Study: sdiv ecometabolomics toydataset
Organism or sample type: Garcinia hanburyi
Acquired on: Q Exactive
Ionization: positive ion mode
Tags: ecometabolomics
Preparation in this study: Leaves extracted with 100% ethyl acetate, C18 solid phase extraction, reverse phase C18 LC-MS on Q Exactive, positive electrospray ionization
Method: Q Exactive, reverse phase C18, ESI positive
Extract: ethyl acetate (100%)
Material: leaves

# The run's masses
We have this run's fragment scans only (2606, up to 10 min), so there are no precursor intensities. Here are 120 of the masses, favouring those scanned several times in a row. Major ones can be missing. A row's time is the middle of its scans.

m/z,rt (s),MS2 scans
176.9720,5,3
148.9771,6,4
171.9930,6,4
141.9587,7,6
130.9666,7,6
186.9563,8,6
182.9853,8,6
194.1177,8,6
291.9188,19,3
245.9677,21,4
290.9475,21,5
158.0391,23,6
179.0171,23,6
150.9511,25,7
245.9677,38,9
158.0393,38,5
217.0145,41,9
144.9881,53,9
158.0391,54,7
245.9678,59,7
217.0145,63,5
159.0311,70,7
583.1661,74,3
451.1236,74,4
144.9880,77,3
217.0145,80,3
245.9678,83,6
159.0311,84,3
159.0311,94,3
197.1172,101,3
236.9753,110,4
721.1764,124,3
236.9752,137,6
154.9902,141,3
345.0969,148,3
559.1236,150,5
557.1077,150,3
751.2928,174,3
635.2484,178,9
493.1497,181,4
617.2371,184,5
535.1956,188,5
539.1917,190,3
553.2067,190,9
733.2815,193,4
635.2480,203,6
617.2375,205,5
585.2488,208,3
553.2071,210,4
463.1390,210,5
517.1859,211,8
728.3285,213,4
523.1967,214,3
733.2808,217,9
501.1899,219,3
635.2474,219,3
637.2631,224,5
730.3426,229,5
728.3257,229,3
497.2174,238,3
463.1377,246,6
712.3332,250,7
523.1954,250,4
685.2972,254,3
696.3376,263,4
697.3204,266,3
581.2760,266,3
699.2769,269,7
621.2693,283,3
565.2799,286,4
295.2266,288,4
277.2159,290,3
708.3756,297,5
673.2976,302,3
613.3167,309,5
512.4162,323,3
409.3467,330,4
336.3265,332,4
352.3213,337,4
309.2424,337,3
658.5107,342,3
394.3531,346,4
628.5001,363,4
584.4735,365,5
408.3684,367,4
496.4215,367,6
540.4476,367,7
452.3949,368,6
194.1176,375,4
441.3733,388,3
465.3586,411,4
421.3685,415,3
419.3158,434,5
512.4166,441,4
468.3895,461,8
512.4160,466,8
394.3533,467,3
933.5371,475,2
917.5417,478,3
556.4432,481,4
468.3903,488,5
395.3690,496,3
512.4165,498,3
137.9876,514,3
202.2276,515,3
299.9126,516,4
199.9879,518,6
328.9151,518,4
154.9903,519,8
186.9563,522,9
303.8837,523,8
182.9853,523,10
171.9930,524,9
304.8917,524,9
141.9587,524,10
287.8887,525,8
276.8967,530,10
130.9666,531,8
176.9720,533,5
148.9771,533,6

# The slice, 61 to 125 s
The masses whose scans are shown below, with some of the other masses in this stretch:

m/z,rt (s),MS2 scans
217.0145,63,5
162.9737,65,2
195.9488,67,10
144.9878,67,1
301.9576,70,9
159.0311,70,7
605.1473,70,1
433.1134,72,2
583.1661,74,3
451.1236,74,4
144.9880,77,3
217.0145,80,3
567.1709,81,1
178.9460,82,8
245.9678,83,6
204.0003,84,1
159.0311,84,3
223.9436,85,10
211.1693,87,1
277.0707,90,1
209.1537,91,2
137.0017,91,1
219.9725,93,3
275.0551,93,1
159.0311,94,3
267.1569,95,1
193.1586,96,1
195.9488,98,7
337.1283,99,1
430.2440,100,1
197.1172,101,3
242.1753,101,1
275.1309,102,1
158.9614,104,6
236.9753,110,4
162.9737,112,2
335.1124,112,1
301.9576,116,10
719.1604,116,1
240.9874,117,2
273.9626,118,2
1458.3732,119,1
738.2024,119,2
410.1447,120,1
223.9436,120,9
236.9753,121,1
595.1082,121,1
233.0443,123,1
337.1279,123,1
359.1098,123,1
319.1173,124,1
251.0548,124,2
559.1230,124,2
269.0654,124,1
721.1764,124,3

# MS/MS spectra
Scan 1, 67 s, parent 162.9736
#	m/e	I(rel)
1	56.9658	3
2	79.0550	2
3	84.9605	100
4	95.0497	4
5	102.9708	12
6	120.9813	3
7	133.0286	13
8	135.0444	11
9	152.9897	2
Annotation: Likely calcium adduct ion: CaC3H7O3S+.

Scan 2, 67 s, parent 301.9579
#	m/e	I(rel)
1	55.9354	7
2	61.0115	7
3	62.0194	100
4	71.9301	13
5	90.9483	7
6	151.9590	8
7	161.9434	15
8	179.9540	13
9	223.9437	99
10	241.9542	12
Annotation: Reads as inorganic or metal-containing ion.

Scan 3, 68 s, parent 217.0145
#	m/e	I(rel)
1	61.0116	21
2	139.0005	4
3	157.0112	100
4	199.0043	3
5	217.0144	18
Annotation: Ion formula probably C6H10NaO5S+. The call may need more than this one scan.
Peak assignments:
  61.0116 C2H5S+
  139.0005 C4H4NaO4+
  157.0112 C4H6NaO5+
  217.0144 C6H10NaO5S+ precursor

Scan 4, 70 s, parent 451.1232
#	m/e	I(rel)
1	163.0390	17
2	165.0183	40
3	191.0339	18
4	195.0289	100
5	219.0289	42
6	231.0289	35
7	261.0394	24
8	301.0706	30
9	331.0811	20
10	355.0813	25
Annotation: Putatively 2-(3,4-dihydroxyphenyl)-5,7-dihydroxy-6-[3,4,5-trihydroxy-6-(hydroxymethyl)oxan-2-yl]-2,3-dihydrochromen-4-one (C21H22O11, [M+H]+): O=C1CC(c2ccc(O)c(O)c2)Oc2cc(O)c(C3OC(CO)C(O)C(O)C3O)c(O)c21. (Phenylpropanoids and polyketides > Flavonoids).
Peak assignments:
  163.0390 C9H7O3+
  165.0183 C8H5O4+
  191.0339 C10H7O4+
  195.0289 C9H7O5+
  219.0289 C11H7O5+
  231.0289 C12H7O5+
  261.0394 C13H9O6+
  301.0706 C16H13O6+
  331.0811 C17H15O7+
  355.0813 C19H15O7+

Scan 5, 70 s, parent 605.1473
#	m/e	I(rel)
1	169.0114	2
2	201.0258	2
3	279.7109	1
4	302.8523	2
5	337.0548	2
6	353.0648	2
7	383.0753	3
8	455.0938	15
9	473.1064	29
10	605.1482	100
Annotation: Composition C26H30NaO15+; not identified further.
Peak assignments:
  169.0114 C5H6NaO5+
  455.0938 C21H20NaO10+
  473.1064 C21H22NaO11+
  605.1482 C26H30NaO15+ precursor

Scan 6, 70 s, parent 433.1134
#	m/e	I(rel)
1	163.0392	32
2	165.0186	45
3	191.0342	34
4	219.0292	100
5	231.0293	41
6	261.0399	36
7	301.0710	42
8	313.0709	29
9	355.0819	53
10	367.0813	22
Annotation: Appears at about the same time as scan 4, and the two masses fit one molecule, C21H22O11, as [M+H]+ there and [M+H-H2O]+ here. So this ion is probably C21H21O10+.
Peak assignments:
  163.0392 C9H7O3+
  165.0186 C8H5O4+
  191.0342 C10H7O4+
  219.0292 C11H7O5+
  231.0293 C12H7O5+
  261.0399 C13H9O6+
  301.0710 C16H13O6+
  313.0709 C17H13O6+
  355.0819 C19H15O7+
  367.0813 C20H15O7+

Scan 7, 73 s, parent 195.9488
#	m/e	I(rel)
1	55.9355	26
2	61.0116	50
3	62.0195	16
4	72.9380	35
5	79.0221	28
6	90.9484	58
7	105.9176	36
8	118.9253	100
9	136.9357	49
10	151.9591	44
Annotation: Reads as inorganic or metal-containing ion.

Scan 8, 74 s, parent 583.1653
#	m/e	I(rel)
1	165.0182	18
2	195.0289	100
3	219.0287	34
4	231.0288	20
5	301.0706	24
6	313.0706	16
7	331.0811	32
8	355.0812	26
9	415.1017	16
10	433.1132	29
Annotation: Ion C26H31O15+, likely [M+H]+ of C26H30O15; structure open. Likely class: Flavonoids.
Peak assignments:
  165.0182 C8H5O4+
  195.0289 C9H7O5+
  219.0287 C11H7O5+
  231.0288 C12H7O5+
  301.0706 C16H13O6+
  313.0706 C17H13O6+
  331.0811 C17H15O7+
  355.0812 C19H15O7+
  415.1017 C21H19O9+
  433.1132 C21H21O10+

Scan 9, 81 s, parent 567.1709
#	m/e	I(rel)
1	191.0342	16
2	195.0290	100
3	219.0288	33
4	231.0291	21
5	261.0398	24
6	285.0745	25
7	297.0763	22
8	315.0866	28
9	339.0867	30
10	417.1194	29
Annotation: [M+H]+ of C26H30O14; a weak lead is O=C1CC(c2ccc(O)cc2)Oc2cc(O)c(C3OC(CO)C(O)C(O)C3OC3OCC(O)C(O)C3O)c(O)c21 or something close to it. Likely class: Flavonoids.
Peak assignments:
  191.0342 C10H7O4+
  195.0290 C9H7O5+
  219.0288 C11H7O5+
  231.0291 C12H7O5+
  261.0398 C13H9O6+
  297.0763 C17H13O5+
  315.0866 C17H15O6+
  339.0867 C19H15O6+
  417.1194 C21H21O9+

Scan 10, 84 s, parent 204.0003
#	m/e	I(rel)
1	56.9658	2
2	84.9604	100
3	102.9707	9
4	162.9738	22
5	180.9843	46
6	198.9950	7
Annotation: Reads as inorganic or metal-containing ion.

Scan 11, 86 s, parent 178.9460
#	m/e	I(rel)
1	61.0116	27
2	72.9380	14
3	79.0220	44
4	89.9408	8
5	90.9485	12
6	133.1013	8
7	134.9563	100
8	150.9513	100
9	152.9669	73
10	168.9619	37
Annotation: Reads as inorganic or metal-containing ion.

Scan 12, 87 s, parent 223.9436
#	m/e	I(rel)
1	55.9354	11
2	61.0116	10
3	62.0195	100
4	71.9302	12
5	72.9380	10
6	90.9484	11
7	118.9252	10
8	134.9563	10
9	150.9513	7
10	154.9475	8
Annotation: Reads as inorganic or metal-containing ion.

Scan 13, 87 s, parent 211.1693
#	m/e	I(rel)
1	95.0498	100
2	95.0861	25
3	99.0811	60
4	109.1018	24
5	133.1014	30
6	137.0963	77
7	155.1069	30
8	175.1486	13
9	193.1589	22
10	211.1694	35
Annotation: Composition C13H23O2+; not identified further.
Peak assignments:
  95.0498 C6H7O+
  95.0861 C7H11+
  99.0811 C6H11O+
  109.1018 C8H13+
  133.1014 C10H13+
  137.0963 C9H13O+
  155.1069 C9H15O2+
  175.1486 C13H19+
  193.1589 C13H21O+
  211.1694 C13H23O2+ precursor

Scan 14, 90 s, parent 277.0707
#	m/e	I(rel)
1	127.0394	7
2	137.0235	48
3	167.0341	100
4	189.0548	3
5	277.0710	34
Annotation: Ion C14H13O6+, likely [M+H]+ of C14H12O6; structure open. Likely class: Benzene and substituted derivatives.
Peak assignments:
  127.0394 C6H7O3+
  137.0235 C7H5O3+
  167.0341 C8H7O4+
  277.0710 C14H13O6+ precursor

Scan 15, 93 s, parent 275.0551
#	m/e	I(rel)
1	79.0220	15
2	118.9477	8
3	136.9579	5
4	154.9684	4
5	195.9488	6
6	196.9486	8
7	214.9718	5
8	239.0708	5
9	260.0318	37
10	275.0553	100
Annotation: Ion formula probably C14H11O6+.

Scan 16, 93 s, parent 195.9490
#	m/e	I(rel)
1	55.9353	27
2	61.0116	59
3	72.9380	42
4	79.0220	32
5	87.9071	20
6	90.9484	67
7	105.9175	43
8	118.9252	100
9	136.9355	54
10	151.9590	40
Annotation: Reads as inorganic or metal-containing ion.

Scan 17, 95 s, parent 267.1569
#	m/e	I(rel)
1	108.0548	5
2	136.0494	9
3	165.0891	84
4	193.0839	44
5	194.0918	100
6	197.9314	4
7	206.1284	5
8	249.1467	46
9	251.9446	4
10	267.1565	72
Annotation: Ion formula probably C13H24NaO4+.
Peak assignments:
  165.0891 C8H14NaO2+
  193.0839 C9H14NaO3+
  249.1467 C13H22NaO3+
  267.1565 C13H24NaO4+ precursor

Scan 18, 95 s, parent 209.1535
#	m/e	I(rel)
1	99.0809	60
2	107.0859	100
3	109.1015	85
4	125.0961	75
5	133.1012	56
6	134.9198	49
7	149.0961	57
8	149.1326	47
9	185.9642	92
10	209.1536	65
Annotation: Ion C13H21O2+, likely [M+H]+ of C13H20O2; structure open.
Structure candidates for C13H20O2 [M+H]+, most likely first:
  CC(=O)C=CC12OC1(C)CCCC2(C)C: 0.41
  something else: 0.59
Peak assignments:
  99.0809 C6H11O+
  107.0859 C8H11+
  109.1015 C8H13+
  125.0961 C8H13O+
  133.1012 C10H13+
  149.0961 C10H13O+
  149.1326 C11H17+
  209.1536 C13H21O2+ precursor

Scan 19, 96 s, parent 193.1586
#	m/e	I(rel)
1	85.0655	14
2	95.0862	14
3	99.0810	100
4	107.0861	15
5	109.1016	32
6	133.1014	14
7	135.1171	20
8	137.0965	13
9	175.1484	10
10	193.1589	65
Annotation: Composition C13H21O+; not identified further.
Peak assignments:
  85.0655 C5H9O+
  95.0862 C7H11+
  99.0810 C6H11O+
  107.0861 C8H11+
  109.1016 C8H13+
  133.1014 C10H13+
  135.1171 C10H15+
  137.0965 C9H13O+
  175.1484 C13H19+
  193.1589 C13H21O+ precursor

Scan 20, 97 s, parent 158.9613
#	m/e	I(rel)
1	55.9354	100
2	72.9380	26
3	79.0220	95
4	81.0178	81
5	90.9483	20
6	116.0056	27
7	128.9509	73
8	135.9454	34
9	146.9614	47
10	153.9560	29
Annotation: Reads as salt cluster ion.

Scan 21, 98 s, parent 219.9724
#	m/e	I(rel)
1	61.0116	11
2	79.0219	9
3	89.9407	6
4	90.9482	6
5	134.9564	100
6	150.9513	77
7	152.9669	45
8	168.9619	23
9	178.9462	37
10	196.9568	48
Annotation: Reads as inorganic or metal-containing ion.

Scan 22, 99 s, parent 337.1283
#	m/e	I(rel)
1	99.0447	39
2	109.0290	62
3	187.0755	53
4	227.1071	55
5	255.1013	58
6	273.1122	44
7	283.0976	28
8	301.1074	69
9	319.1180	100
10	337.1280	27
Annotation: Ion C17H21O7+, likely [M+H]+ of C17H20O7; structure open.
Peak assignments:
  99.0447 C5H7O2+
  109.0290 C6H5O2+
  187.0755 C12H11O2+
  227.1071 C15H15O2+
  255.1013 C16H15O3+
  273.1122 C16H17O4+
  283.0976 C17H15O4+
  301.1074 C17H17O5+
  319.1180 C17H19O6+
  337.1280 C17H21O7+ precursor

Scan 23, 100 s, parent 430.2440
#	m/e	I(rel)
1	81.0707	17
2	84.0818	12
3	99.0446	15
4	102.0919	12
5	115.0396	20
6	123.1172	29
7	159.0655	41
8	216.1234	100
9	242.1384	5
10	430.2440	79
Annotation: Likely COC(=O)CCC(=O)OCCN1C(C)(C)CC(OC(=O)CCC(=O)OC)CC1(C)C (C21H35NO8, [M+H]+). Likely class: Carboxylic acids and derivatives.
Structure candidates for C21H35NO8 [M+H]+, most likely first:
  COC(=O)CCC(=O)OCCN1C(C)(C)CC(OC(=O)CCC(=O)OC)CC1(C)C: 0.77
  something else: 0.23
Peak assignments:
  81.0707 C6H9+
  84.0818 C5H10N+ tetrahydropyridinium (piperidine type)
  99.0446 C5H7O2+
  102.0919 C5H12NO+
  115.0396 C5H7O3+ from *C(=O)CCC(=O)OC
  123.1172 C9H15+
  159.0655 C7H11O4+ from *CCOC(=O)CCC(=O)OC
  216.1234 C10H18NO4+
  242.1384 C12H20NO4+
  430.2440 C21H36NO8+ precursor

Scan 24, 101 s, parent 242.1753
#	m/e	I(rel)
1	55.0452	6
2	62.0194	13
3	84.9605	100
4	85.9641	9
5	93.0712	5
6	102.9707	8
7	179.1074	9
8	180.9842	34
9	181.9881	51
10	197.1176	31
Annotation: Reads as inorganic or metal-containing ion.

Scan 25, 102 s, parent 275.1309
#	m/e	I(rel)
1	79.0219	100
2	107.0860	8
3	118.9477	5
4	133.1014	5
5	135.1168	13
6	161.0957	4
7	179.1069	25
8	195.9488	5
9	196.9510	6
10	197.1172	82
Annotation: Tentative formulas, best first: C13H23O4S+ 0.68. The first would be C13H22O4S as [M+H]+. If C13H23O4S+: peaks explained: 197.1172 C11H17O3+, 179.1069 C11H15O2+, 161.0957 C11H13O+, 135.1168 C10H15+, 133.1014 C10H13+, 107.0860 C8H11+, 79.0219 C2H7OS+.

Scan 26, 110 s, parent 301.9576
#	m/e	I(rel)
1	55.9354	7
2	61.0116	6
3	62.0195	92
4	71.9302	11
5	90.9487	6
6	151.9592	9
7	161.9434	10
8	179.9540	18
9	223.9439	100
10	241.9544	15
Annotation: Reads as inorganic or metal-containing ion.

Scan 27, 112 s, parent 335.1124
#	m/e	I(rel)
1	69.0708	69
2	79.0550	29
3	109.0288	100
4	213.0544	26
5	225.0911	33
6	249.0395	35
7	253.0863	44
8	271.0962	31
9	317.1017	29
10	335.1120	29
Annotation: Ion formula probably C17H19O7+.
Peak assignments:
  69.0708 C5H9+
  79.0550 C6H7+
  109.0288 C6H5O2+
  213.0544 C13H9O3+
  225.0911 C15H13O2+
  249.0395 C12H9O6+
  253.0863 C16H13O3+
  271.0962 C16H15O4+
  317.1017 C17H17O6+
  335.1120 C17H19O7+ precursor

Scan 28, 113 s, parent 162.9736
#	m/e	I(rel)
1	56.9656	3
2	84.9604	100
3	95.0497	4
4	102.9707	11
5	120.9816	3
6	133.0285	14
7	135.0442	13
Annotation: Likely calcium adduct ion: CaC3H7O3S+.

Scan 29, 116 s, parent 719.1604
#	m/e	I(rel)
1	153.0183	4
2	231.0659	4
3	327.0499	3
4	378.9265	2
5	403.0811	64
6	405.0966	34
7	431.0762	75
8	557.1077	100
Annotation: Ion C36H31O16+, likely [M+H]+ of C36H30O16; structure open. Likely class: Flavonoids.
Structure candidates for C36H30O16 [M+H]+, most likely first:
  fukugiside, O=C1c2c(O)cc(O)cc2OC(c2ccc(O)cc2)C1c1c(OC2OC(CO)C(O)C(O)C2O)cc(O)c2c(=O)cc(-c3ccc(O)c(O)c3)oc12: 0.13
  something else: 0.87
Peak assignments:
  153.0183 C7H5O4+
  231.0659 C13H11O4+
  403.0811 C23H15O7+
  405.0966 C23H17O7+
  431.0762 C24H15O8+
  557.1077 C30H21O11+

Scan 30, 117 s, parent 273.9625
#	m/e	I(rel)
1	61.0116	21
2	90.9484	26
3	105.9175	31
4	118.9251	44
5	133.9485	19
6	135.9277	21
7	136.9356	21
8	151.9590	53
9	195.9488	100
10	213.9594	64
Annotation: Reads as inorganic or metal-containing ion.

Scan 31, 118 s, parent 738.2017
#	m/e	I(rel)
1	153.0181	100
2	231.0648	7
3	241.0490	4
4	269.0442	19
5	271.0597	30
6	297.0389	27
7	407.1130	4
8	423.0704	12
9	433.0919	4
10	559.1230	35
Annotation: [M+NH4]+ of C36H32O16; a weak lead is Xanthochymusside, O=C1CC(c2ccc(O)c(O)c2)Oc2c1c(O)cc(OC1OC(CO)C(O)C(O)C1O)c2C1C(=O)c2c(O)cc(O)cc2OC1c1ccc(O)cc1 or something close to it. Likely class: Flavonoids.
Peak assignments:
  153.0181 C7H5O4+
  231.0648 C13H11O4+
  269.0442 C15H9O5+
  271.0597 C15H11O5+
  297.0389 C16H9O6+
  423.0704 C22H15O9+
  433.0919 C24H17O8+
  559.1230 C30H23O11+

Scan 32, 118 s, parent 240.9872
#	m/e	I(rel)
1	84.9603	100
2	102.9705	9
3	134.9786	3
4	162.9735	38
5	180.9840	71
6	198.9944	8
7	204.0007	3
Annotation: Reads as inorganic or metal-containing ion.

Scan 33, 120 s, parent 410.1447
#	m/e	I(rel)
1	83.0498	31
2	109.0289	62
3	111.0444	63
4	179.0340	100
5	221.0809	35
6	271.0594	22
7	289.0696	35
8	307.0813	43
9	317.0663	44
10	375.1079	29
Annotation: Ion formula probably C19H24NO9+.
Peak assignments:
  83.0498 C5H7O+
  109.0289 C6H5O2+
  111.0444 C6H7O2+
  179.0340 C9H7O4+
  221.0809 C12H13O4+
  307.0813 C15H15O7+
  317.0663 C16H13O7+
  375.1079 C19H19O8+

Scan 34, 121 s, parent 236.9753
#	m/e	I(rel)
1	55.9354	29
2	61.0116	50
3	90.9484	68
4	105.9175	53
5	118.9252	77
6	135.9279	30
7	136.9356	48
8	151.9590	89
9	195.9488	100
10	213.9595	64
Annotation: Reads as inorganic or metal-containing ion.

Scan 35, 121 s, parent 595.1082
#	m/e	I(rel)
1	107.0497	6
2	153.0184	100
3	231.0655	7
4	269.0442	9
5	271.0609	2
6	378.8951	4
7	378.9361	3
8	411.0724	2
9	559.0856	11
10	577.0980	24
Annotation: Ion formula probably C29H23O14+.
Peak assignments:
  107.0497 C7H7O+
  153.0184 C7H5O4+
  231.0655 C13H11O4+
  269.0442 C15H9O5+
  559.0856 C29H19O12+
  577.0980 C29H21O13+

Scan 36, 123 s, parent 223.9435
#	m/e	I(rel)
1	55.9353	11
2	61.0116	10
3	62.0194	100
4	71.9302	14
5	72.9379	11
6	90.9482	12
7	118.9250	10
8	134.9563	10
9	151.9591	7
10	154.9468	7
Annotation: Reads as inorganic or metal-containing ion.

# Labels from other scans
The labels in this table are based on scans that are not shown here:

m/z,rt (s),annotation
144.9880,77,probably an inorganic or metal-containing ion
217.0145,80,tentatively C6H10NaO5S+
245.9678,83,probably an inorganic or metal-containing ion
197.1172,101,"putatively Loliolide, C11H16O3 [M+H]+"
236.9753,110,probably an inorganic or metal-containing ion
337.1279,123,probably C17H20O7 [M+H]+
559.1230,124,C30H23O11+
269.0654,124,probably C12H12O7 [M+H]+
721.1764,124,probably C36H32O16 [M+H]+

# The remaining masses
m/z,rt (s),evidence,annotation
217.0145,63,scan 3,tentatively C6H10NaO5S+
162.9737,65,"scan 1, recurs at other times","probably a calcium adduct ion (perhaps background, or a peak's tail)"
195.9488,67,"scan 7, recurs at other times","probably an inorganic or metal-containing ion (perhaps background, or a peak's tail)"
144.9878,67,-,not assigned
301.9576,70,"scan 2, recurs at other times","probably an inorganic or metal-containing ion (perhaps background, or a peak's tail)"
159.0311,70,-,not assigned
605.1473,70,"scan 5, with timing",probably [M+Na]+ of the molecule that gives 583.1661 (C26H30O15)
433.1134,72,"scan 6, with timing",probably [M+H-H2O]+ of the molecule that gives 451.1236 (C21H22O11)
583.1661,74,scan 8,probably C26H30O15 [M+H]+
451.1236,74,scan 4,"putatively 2-(3,4-dihydroxyphenyl)-5,7-dihydroxy-6-[3,4,5-trihydroxy-6-(hydroxymethyl)oxan-2-yl]-2,3-dihydrochromen-4-one, C21H22O11 [M+H]+"
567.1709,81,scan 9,"tentatively O=C1CC(c2ccc(O)cc2)Oc2cc(O)c(C3OC(CO)C(O)C(O)C3OC3OCC(O)C(O)C3O)c(O)c21 or an isomer, C26H30O14 [M+H]+"
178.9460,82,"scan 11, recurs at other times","probably an inorganic or metal-containing ion (perhaps background, or a peak's tail)"
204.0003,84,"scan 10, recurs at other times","probably an inorganic or metal-containing ion (perhaps background, or a peak's tail)"
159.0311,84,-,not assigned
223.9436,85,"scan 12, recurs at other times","probably an inorganic or metal-containing ion (perhaps background, or a peak's tail)"
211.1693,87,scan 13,C13H23O2+
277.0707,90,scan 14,probably C14H12O6 [M+H]+
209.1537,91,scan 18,probably C13H20O2 [M+H]+
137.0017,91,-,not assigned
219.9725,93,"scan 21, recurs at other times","probably an inorganic or metal-containing ion (perhaps background, or a peak's tail)"
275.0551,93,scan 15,tentatively C14H11O6+
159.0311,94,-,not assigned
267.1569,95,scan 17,tentatively C13H24NaO4+
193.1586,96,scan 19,C13H21O+
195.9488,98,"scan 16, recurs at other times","probably an inorganic or metal-containing ion (perhaps background, or a peak's tail)"
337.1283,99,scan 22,probably C17H20O7 [M+H]+
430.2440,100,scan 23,"likely COC(=O)CCC(=O)OCCN1C(C)(C)CC(OC(=O)CCC(=O)OC)CC1(C)C, C21H35NO8 [M+H]+, usually a lab contaminant"
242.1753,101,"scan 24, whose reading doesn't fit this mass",not assigned
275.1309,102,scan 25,not assigned
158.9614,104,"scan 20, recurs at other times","probably a salt cluster ion (perhaps background, or a peak's tail)"
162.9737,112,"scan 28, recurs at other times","probably a calcium adduct ion (perhaps background, or a peak's tail)"
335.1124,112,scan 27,tentatively C17H19O7+
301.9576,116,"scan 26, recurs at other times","probably an inorganic or metal-containing ion (perhaps background, or a peak's tail)"
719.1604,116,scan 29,probably C36H30O16 [M+H]+
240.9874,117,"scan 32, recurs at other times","probably an inorganic or metal-containing ion (perhaps background, or a peak's tail)"
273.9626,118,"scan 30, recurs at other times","probably an inorganic or metal-containing ion (perhaps background, or a peak's tail)"
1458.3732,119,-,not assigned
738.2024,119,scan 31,"tentatively Xanthochymusside or an isomer, C36H32O16 [M+NH4]+"
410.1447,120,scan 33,tentatively C19H24NO9+
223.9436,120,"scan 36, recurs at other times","probably an inorganic or metal-containing ion (perhaps background, or a peak's tail)"
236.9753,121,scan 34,probably an inorganic or metal-containing ion
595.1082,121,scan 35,tentatively C29H23O14+
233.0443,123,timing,probably [M+H-2H2O]+ of the molecule that gives 269.0654 (C12H12O7)
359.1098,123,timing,probably [M+Na]+ of the molecule that gives 337.1279 (C17H20O7)
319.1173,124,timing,probably [M+H-H2O]+ of the molecule that gives 337.1279 (C17H20O7)
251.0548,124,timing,probably [M+H-H2O]+ of the molecule that gives 269.0654 (C12H12O7)

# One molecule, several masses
- At 74 s, 2 masses probably come from one molecule, C26H30O15: 583.1661 [M+H]+ and 605.1473 [M+Na]+.
- At 74 s, 2 masses probably come from one molecule, putatively 2-(3,4-dihydroxyphenyl)-5,7-dihydroxy-6-[3,4,5-trihydroxy-6-(hydroxymethyl)oxan-2-yl]-2,3-dihydrochromen-4-one (C21H22O11): 451.1236 [M+H]+ and 433.1134 [M+H-H2O]+.
- At 123 s, 3 masses probably come from one molecule, C17H20O7: 337.1279 [M+H]+, 359.1098 [M+Na]+ and 319.1173 [M+H-H2O]+.
- At 124 s, 3 masses probably come from one molecule, C12H12O7: 269.0654 [M+H]+, 251.0548 [M+H-H2O]+ and 233.0443 [M+H-2H2O]+.